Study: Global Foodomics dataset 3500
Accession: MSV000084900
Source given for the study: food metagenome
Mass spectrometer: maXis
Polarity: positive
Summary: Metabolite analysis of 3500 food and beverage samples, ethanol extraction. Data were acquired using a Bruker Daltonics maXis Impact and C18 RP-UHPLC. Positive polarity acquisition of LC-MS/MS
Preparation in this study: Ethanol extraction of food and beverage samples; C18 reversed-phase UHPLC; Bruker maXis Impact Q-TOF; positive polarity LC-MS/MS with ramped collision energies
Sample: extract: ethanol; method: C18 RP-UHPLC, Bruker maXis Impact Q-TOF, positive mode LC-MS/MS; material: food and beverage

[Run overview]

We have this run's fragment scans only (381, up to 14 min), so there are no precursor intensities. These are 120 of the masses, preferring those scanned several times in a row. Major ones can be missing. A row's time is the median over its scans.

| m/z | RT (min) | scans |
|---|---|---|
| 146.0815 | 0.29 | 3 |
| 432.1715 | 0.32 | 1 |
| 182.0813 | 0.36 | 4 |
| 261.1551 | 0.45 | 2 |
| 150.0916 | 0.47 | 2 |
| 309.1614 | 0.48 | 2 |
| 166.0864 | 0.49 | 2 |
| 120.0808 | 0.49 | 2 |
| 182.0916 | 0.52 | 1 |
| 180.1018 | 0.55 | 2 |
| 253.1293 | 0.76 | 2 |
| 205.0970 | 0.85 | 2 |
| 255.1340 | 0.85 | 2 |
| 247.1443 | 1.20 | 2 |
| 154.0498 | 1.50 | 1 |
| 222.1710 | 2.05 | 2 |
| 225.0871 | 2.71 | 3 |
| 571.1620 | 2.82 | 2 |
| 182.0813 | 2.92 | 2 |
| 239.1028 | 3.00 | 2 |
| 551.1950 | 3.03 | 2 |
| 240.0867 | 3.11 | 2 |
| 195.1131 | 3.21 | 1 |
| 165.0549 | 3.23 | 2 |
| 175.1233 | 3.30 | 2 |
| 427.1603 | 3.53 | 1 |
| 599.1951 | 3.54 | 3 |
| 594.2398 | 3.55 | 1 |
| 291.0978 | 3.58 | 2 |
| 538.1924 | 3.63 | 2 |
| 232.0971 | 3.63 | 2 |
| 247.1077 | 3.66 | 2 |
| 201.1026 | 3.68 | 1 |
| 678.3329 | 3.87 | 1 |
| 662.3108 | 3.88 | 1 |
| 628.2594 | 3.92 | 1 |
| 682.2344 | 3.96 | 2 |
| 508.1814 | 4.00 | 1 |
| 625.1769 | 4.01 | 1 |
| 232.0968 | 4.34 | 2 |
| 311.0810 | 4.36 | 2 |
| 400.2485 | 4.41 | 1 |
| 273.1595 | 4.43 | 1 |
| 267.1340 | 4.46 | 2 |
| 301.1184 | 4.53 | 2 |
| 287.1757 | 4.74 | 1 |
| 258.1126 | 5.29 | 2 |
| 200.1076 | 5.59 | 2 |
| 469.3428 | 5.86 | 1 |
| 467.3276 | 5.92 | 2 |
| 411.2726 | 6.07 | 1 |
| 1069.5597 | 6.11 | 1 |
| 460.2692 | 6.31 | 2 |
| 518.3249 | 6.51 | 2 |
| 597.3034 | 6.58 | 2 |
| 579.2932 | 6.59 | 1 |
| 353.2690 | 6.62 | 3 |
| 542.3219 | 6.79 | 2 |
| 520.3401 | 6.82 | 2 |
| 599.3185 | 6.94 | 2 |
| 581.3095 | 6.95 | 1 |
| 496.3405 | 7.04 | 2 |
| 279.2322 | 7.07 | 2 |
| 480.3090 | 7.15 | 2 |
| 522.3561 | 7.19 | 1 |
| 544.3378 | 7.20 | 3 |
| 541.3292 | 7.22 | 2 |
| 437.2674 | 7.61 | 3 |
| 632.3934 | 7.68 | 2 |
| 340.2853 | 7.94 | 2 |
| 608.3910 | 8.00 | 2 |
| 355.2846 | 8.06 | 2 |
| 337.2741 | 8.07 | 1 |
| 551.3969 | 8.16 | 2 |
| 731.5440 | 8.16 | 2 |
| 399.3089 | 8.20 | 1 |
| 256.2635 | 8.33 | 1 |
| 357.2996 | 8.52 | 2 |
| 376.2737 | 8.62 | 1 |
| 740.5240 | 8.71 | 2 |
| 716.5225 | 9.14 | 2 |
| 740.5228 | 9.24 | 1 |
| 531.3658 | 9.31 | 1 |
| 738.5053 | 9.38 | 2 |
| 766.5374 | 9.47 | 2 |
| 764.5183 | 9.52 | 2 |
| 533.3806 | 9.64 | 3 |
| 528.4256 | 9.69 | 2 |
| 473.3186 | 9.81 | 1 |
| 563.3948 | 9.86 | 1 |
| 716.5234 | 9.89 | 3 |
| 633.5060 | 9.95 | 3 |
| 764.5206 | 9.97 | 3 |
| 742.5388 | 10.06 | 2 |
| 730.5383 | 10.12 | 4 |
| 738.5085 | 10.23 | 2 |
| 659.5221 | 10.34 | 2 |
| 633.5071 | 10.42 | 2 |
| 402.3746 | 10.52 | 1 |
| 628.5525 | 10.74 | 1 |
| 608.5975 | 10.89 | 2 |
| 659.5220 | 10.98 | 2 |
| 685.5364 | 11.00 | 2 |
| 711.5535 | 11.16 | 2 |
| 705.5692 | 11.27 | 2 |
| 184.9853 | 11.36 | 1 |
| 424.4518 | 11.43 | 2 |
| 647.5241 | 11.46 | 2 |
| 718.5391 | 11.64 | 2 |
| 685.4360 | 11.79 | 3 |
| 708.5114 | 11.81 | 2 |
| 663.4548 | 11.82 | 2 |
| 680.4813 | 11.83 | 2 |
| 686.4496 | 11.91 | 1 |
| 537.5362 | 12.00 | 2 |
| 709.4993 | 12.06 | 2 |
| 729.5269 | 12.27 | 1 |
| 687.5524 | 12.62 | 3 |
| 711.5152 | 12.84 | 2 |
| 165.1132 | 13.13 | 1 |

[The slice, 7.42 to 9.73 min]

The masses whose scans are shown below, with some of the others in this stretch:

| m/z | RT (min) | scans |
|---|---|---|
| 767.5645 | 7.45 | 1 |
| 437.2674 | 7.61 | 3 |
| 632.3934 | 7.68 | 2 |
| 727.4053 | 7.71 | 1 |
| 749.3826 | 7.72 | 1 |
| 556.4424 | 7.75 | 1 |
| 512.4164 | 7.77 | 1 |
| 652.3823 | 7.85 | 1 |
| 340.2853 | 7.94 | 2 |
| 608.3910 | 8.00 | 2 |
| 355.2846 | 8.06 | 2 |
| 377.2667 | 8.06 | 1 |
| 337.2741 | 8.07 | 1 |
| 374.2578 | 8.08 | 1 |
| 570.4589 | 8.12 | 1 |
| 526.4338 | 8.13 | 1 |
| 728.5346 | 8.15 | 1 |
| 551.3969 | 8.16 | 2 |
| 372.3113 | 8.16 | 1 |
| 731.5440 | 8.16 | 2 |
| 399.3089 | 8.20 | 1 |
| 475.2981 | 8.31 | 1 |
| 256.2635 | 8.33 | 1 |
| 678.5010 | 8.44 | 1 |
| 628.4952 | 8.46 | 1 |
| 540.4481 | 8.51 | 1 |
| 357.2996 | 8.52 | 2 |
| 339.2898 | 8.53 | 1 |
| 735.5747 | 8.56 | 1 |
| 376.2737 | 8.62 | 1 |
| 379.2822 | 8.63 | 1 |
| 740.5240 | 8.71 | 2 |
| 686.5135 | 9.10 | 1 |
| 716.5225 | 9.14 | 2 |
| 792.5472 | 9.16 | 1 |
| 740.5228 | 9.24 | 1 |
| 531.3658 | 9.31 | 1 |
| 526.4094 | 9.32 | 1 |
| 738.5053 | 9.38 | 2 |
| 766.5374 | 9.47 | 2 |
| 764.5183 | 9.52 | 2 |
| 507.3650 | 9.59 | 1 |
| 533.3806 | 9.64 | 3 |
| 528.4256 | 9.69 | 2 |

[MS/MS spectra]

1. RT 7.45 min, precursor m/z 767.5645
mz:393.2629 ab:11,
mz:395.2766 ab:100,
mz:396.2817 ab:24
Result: Ion formula probably C42H80NaO10+. (p = 0.74).
Peaks:
  395.2766 C21H40NaO5+

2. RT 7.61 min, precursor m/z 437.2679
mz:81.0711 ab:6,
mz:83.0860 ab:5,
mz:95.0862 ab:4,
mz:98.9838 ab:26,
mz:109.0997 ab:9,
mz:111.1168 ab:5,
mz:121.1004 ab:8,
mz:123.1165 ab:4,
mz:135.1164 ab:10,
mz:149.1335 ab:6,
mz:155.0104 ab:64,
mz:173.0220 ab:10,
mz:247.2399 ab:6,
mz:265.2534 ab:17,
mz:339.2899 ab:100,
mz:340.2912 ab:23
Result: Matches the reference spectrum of LPA 18:1: C21H41O7P, ion [M+H]+.
Peaks:
  83.0860 C6H11+
  95.0862 C7H11+
  98.9838 H4O4P+
  111.1168 C8H15+
  123.1165 C9H15+
  135.1164 C10H15+
  149.1335 C11H17+
  155.0104 C3H8O5P+
  173.0220 C3H10O6P+
  265.2534 C18H33O+
  339.2899 C21H39O3+ loss of H3PO4

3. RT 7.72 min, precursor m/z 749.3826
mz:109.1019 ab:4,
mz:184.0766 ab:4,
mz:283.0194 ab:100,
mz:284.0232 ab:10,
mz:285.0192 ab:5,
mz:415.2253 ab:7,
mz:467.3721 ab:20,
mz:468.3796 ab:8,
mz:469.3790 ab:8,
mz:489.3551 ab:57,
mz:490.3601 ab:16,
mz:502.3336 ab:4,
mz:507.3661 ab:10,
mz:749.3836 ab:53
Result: A weak lead: PI 25:1;O, C34H63O14P, [M+Na]+. (p = 0.80).
Peaks:
  109.1019 C8H13+
  283.0194 C6H13NaO9P+
  415.2253 C21H36O6P+
  469.3790 C26H55NaO3P+
  489.3551 C28H50NaO5+
  507.3661 C28H52NaO6+
  749.3836 C34H63NaO14P+ (precursor)

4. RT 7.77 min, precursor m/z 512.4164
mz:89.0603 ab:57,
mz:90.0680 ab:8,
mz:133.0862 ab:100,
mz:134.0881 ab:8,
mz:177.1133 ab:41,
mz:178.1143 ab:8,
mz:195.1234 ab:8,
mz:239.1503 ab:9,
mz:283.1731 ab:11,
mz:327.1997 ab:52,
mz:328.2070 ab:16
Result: Likely formula C26H54O8 ([M+NH4]+, ion C26H58NO8+). (p = 0.93).
Chance of each structure for C26H54O8 [M+NH4]+:
  Dodecylheptaglycol, CCCCCCCCCCCCOCCOCCOCCOCCOCCOCCOCCO 38%
  CCCCCCCCCCC(C)OCCOCCOCCOCCOCCOCCOCCO (in silico) 4%
  CCCCCCCC(CCCC)OCCOCCOCCOCCOCCOCCOCCO 4%
  other 54%
Peaks:
  89.0603 C4H9O2+
  133.0862 C6H13O3+
  177.1133 C8H17O4+
  195.1234 C8H19O5+
  239.1503 C10H23O6+

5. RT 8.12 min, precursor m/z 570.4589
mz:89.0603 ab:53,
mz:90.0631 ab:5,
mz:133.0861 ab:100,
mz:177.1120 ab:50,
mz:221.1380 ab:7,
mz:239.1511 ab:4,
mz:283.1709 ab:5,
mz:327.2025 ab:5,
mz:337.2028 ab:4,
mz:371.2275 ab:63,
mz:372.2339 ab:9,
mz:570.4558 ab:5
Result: Likely formula C29H60O9 ([M+NH4]+, ion C29H64NO9+). (p = 0.95).
Chance of each structure for C29H60O9 [M+NH4]+:
  CCCCCCCCCCCC(C)OCCOCCOCCOCCOCCOCCOCCOCCO 26%
  CCCCCCCCCCCCCOCCOCCOCCOCCOCCOCCOCCOCCO 14%
  CCCCCCCCCCC(CC)OCCOCCOCCOCCOCCOCCOCCOCCO (in silico) 4%
  CCCCCCC(CCCCCC)OCCOCCOCCOCCOCCOCCOCCOCCO (in silico) 3%
  other 53%
Peaks:
  89.0603 C4H9O2+
  133.0861 C6H13O3+
  177.1120 C8H17O4+
  221.1380 C10H21O5+
  327.2025 C14H31O8+
  371.2275 C16H35O9+
  570.4558 C29H64NO9+ (precursor)

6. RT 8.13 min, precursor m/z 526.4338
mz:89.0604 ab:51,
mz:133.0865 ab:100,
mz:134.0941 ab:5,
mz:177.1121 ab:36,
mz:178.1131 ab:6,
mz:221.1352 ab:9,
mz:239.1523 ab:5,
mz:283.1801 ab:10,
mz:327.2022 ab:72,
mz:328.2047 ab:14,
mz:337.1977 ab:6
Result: Likely formula C27H56O8 ([M+NH4]+, ion C27H60NO8+). (p = 0.97).
Chance of each structure for C27H56O8 [M+NH4]+:
  CCCCCCCCCCCCCOCCOCCOCCOCCOCCOCCOCCO 19%
  CCCCCCCCCCCC(C)OCCOCCOCCOCCOCCOCCOCCO (in silico) 10%
  other 71%
Peaks:
  327.2022 C14H31O8+

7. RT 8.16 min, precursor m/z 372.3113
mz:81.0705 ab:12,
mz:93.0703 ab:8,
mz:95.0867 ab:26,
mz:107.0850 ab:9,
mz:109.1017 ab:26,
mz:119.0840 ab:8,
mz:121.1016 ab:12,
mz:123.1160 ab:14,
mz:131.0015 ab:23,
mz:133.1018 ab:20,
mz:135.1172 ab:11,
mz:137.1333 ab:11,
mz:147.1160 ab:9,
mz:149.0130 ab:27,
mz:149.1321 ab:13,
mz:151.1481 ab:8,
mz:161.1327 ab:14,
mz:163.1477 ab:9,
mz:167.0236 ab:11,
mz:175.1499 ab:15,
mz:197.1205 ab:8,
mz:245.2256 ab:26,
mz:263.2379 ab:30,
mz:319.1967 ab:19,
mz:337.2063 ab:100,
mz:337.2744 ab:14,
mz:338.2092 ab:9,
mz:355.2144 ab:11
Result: Mass differences fit H2O + NH3 to 337.2744. Low-mass fragments fit 161.1327 C12H17+, 151.1481 C11H19+, 137.1333 C10H17+, 135.1172 C10H15+, 133.1018 C10H13+, 121.1016 C9H13+, 109.1017 C8H13+, 93.0703 C7H9+, 81.0705 C6H9+. No confident formula. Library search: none.

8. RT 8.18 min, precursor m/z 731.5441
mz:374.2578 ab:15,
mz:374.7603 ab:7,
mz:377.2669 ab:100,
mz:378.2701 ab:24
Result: Composition C42H76NaO8+; not identified further. This scan alone may not settle the call. (p = 0.92).
Peaks:
  377.2669 C21H38NaO4+

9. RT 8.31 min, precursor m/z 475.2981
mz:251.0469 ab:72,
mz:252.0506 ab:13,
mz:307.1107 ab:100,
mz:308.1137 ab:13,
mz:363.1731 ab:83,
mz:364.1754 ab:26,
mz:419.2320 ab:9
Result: Likely formula C28H43O4P ([M+H]+, ion C28H44O4P+). (p = 0.90).
Peaks:
  251.0469 C12H12O4P+
  307.1107 C16H20O4P+
  363.1731 C20H28O4P+

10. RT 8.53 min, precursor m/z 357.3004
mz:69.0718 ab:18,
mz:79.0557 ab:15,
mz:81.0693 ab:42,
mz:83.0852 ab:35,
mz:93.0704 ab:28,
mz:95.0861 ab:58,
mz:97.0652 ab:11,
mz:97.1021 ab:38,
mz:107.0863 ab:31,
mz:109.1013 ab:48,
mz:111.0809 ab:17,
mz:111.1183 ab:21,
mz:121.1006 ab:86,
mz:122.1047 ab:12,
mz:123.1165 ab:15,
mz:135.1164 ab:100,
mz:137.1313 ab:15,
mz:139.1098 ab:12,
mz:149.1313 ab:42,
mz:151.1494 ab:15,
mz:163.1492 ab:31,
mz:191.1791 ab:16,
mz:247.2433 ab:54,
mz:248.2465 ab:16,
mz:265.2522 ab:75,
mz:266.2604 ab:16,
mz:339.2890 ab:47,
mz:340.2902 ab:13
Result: Likely formula C21H40O4 ([M+H]+, ion C21H41O4+). (p = 0.98).
Peaks:
  81.0693 C6H9+
  83.0852 C6H11+
  93.0704 C7H9+
  95.0861 C7H11+
  97.0652 C6H9O+
  97.1021 C7H13+
  107.0863 C8H11+
  109.1013 C8H13+
  111.0809 C7H11O+
  121.1006 C9H13+
  123.1165 C9H15+
  135.1164 C10H15+
  163.1492 C12H19+
  191.1791 C14H23+
  247.2433 C18H31+
  265.2522 C18H33O+ loss of C3H8O3
  339.2890 C21H39O3+ loss of H2O

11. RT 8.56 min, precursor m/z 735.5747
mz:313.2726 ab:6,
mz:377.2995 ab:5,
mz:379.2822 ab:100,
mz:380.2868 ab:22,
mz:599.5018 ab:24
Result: Appears at about the same time as scan 10, and the two masses fit one molecule, C21H40O4, as [M+H]+ there and [2M+Na]+ here. The ion is then C42H80NaO8+.
Peaks:
  379.2822 C21H40NaO4+
  599.5018 C37H68NaO4+

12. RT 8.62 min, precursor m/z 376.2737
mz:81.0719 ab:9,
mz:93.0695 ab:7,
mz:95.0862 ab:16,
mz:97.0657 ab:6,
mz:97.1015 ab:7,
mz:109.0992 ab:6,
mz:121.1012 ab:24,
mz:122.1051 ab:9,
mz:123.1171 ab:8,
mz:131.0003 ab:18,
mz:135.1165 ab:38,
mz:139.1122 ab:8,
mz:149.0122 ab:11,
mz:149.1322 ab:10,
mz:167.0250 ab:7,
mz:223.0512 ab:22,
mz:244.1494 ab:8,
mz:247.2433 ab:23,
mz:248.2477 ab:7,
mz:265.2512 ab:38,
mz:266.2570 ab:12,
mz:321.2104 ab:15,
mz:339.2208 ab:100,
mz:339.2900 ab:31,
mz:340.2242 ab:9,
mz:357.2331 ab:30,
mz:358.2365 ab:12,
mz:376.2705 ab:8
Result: Low-mass fragments fit 149.1322 C11H17+, 139.1122 C9H15O+, 135.1165 C10H15+, 123.1171 C9H15+, 121.1012 C9H13+, 97.1015 C7H13+, 95.0862 C7H11+, 93.0695 C7H9+. No confident formula. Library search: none.

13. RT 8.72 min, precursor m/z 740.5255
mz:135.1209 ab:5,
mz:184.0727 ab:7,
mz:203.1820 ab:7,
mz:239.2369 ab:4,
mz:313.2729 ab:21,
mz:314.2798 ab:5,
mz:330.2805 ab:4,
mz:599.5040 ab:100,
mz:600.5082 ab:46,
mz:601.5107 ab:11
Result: Composition C41H75NO8P+; not identified further. (p = 1.00).
Peaks:
  184.0727 C5H15NO4P+
  239.2369 C16H31O+
  330.2805 C22H36NO+
  599.5040 C39H67O4+

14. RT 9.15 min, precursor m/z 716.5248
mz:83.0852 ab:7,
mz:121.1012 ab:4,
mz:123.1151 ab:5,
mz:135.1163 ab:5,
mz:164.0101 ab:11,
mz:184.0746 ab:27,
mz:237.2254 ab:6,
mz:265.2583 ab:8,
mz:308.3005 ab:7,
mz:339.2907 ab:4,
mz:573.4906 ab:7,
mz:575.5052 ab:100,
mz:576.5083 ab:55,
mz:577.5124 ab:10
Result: Composition C39H75NO8P+; not identified further. (p = 1.00).
Peaks:
  83.0852 C6H11+
  121.1012 C9H13+
  135.1163 C10H15+
  164.0101 C4H7NO4P+
  184.0746 C5H15NO4P+
  339.2907 C21H39O3+
  573.4906 C37H65O4+
  575.5052 C37H67O4+

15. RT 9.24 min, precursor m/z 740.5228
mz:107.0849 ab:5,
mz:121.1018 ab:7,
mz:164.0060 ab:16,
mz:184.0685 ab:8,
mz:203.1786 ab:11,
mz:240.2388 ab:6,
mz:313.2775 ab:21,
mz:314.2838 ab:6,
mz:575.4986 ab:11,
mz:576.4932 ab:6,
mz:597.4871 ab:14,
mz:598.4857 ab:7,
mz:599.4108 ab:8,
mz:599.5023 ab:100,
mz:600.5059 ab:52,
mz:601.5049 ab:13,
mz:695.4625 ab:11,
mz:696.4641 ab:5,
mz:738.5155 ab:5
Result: Composition C41H75NO8P+; not identified further. (p = 1.00).
Peaks:
  107.0849 C8H11+
  121.1018 C9H13+
  313.2775 C22H35N+•
  598.4857 C38H64NO4+
  599.5023 C39H67O4+

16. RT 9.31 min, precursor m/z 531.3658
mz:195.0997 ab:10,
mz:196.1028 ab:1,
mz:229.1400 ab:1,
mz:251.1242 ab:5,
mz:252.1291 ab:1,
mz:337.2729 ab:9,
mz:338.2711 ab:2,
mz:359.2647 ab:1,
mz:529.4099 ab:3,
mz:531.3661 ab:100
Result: Ion formula probably C30H52NaO6+. Another ion of the same compound would help confirm this. (p = 0.71).
Peaks:
  195.0997 C9H16NaO3+
  531.3661 C30H52NaO6+ (precursor)

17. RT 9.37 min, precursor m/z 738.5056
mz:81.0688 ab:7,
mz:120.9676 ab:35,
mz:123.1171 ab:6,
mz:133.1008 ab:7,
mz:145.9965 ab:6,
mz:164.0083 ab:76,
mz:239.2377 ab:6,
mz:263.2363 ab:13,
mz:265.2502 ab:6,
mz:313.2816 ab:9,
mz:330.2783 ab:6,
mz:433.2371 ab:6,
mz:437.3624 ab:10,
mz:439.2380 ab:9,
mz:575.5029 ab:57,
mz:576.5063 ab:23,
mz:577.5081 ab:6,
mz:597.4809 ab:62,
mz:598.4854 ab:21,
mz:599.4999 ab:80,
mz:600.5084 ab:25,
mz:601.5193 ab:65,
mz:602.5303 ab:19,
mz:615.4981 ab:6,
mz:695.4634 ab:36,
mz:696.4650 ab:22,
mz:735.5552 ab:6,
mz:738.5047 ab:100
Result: Likely formula C39H74NO8P ([M+Na]+, ion C39H74NNaO8P+). (p = 0.79).
Peaks:
  123.1171 C9H15+
  133.1008 C10H13+
  164.0083 C2H8NNaO4P+
  239.2377 C16H31O+
  265.2502 C16H34NaO+
  330.2783 C20H37NNaO+
  433.2371 C21H38O7P+
  599.4999 C37H68NaO4+
  601.5193 C37H70NaO4+
  602.5303 C35H73NO4P+
  615.4981 C37H68NaO5+
  695.4634 C37H69NaO8P+ loss of C2H5N
  738.5047 C39H74NNaO8P+ (precursor)

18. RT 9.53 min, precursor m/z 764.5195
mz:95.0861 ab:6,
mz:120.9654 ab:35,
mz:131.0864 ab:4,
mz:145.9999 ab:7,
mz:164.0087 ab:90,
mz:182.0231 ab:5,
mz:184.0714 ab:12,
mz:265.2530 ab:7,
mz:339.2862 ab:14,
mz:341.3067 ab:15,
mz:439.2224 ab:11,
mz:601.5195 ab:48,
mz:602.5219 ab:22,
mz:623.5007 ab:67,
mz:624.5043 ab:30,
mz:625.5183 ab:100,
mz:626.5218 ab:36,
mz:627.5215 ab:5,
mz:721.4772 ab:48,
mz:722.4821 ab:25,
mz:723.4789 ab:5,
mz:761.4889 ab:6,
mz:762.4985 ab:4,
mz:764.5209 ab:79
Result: Composition C41H76NNaO8P+; not identified further. (p = 0.98).
Peaks:
  95.0861 C7H11+
  131.0864 C10H11+
  145.9999 C4H5NO3P+
  164.0087 C2H8NNaO4P+
  265.2530 C18H33O+
  341.3067 C21H41O3+
  439.2224 C21H37NaO6P+
  623.5007 C39H68NaO4+
  721.4772 C39H71NaO8P+ loss of C2H5N
  764.5209 C41H76NNaO8P+ (precursor)

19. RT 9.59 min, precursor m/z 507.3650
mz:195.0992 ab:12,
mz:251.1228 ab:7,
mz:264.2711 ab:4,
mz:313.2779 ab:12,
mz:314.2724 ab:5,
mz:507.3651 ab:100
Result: Composition C28H52NaO6+; not identified further. This scan alone may not settle the call.

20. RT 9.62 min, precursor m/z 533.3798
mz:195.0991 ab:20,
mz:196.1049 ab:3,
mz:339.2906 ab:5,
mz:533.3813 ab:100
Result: Likely formula C30H54O6 ([M+Na]+, ion C30H54NaO6+). This scan alone may not settle the call. (p = 0.80).
Peaks:
  195.0991 C9H16NaO3+
  339.2906 C21H39O3+
  533.3813 C30H54NaO6+ (precursor)

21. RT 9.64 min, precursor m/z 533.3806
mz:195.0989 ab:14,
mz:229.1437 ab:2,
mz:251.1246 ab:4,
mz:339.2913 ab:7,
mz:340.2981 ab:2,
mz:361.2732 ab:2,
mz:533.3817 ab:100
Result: Likely formula C30H54O6 ([M+Na]+, ion C30H54NaO6+). (p = 0.86).
Peaks:
  195.0989 C9H16NaO3+
  229.1437 C12H21O4+
  339.2913 C21H39O3+
  533.3817 C30H54NaO6+ (precursor)

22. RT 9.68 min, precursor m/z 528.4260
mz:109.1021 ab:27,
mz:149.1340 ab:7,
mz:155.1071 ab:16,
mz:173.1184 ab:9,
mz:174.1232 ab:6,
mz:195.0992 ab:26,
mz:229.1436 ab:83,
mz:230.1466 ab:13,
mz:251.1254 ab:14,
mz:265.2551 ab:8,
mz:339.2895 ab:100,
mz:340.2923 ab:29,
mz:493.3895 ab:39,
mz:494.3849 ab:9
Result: Appears at about the same time as scan 20, and together they fit one molecule, C30H54O6, as [M+Na]+ there and [M+NH4]+ here. The ion is then C30H58NO6+.
Peaks:
  109.1021 C8H13+
  155.1071 C9H15O2+
  173.1184 C9H17O3+
  229.1436 C12H21O4+
  339.2895 C21H39O3+
  493.3895 C30H53O5+ loss of H2O + NH3
  494.3849 C29H52NO5+

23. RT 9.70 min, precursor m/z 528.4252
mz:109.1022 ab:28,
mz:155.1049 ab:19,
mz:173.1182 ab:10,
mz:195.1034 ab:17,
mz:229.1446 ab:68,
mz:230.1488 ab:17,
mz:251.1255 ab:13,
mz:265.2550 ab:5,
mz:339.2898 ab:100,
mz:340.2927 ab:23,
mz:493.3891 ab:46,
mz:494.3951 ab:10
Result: Appears at about the same time as scan 20, and together they fit one molecule, C30H54O6, as [M+Na]+ there and [M+NH4]+ here. So this ion is probably C30H58NO6+.
Peaks:
  109.1022 C8H13+
  173.1182 C9H17O3+
  229.1446 C12H21O4+
  339.2898 C21H39O3+
  493.3891 C30H53O5+ loss of H2O + NH3

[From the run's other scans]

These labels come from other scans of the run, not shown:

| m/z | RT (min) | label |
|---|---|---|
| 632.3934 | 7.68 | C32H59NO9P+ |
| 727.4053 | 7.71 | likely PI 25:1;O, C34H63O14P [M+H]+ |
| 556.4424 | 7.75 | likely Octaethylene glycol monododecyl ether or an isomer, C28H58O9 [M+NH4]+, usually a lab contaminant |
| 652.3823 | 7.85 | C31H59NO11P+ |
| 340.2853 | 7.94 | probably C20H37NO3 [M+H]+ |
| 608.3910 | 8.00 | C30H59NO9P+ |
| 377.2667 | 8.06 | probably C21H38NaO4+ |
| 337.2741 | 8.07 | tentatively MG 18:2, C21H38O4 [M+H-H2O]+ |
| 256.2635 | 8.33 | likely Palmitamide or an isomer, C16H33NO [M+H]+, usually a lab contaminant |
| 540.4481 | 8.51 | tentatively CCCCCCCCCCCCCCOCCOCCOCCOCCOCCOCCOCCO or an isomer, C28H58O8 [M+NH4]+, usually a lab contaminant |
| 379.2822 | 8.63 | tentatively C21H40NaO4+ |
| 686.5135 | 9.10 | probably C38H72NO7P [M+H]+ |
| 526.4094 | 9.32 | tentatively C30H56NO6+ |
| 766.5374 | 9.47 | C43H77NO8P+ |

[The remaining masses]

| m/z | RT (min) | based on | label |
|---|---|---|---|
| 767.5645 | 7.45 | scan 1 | tentatively C42H80NaO10+ |
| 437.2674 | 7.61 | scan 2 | putatively LPA 18:1, C21H41O7P [M+H]+ |
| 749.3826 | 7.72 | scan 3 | tentatively PI 25:1;O, C34H63O14P [M+Na]+ |
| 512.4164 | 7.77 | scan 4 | probably C26H54O8 [M+NH4]+ |
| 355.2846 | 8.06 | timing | probably [M+H]+ of the molecule that gives 337.2741 (tentatively MG 18:2) |
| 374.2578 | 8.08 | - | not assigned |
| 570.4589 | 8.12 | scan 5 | probably C29H60O9 [M+NH4]+ |
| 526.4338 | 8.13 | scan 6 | probably C27H56O8 [M+NH4]+ |
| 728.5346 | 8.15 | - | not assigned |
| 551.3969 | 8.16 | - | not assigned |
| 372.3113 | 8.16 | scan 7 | not assigned |
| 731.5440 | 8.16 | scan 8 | probably C42H76NaO8+ |
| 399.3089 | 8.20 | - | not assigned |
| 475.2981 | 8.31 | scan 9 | probably C28H43O4P [M+H]+ |
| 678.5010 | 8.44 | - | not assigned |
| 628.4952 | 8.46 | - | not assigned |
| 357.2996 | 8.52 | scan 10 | probably C21H40O4 [M+H]+ |
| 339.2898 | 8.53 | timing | probably [M+H-H2O]+ of the molecule that gives 357.2996 (C21H40O4) |
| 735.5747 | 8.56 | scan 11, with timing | probably [2M+Na]+ of the molecule that gives 357.2996 (C21H40O4) |
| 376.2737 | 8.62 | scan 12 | not assigned |
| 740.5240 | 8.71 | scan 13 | C41H75NO8P+ |
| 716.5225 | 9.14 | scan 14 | C39H75NO8P+ |
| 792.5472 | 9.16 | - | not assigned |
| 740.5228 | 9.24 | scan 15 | C41H75NO8P+ |
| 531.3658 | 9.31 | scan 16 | tentatively C30H52NaO6+ |
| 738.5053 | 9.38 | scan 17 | probably C39H74NO8P [M+Na]+ |
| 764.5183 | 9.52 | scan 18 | C41H76NNaO8P+ |
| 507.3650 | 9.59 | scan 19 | probably C28H52NaO6+ |
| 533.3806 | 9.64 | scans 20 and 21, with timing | probably [M+Na]+ of the molecule that gives 528.4256 (C30H54O6) |
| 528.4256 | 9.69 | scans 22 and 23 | probably C30H54O6 [M+NH4]+ |

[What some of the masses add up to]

- At 8.07 min, 2 masses probably come from one molecule, tentatively MG 18:2 (C21H38O4): 337.2741 [M+H-H2O]+ and 355.2846 [M+H]+.
- At 8.52 min, 3 masses probably come from one molecule, C21H40O4: 357.2996 [M+H]+, 339.2898 [M+H-H2O]+ and 735.5747 [2M+Na]+.
- At 9.69 min, 2 masses probably come from one molecule, C30H54O6: 528.4256 [M+NH4]+ and 533.3806 [M+Na]+.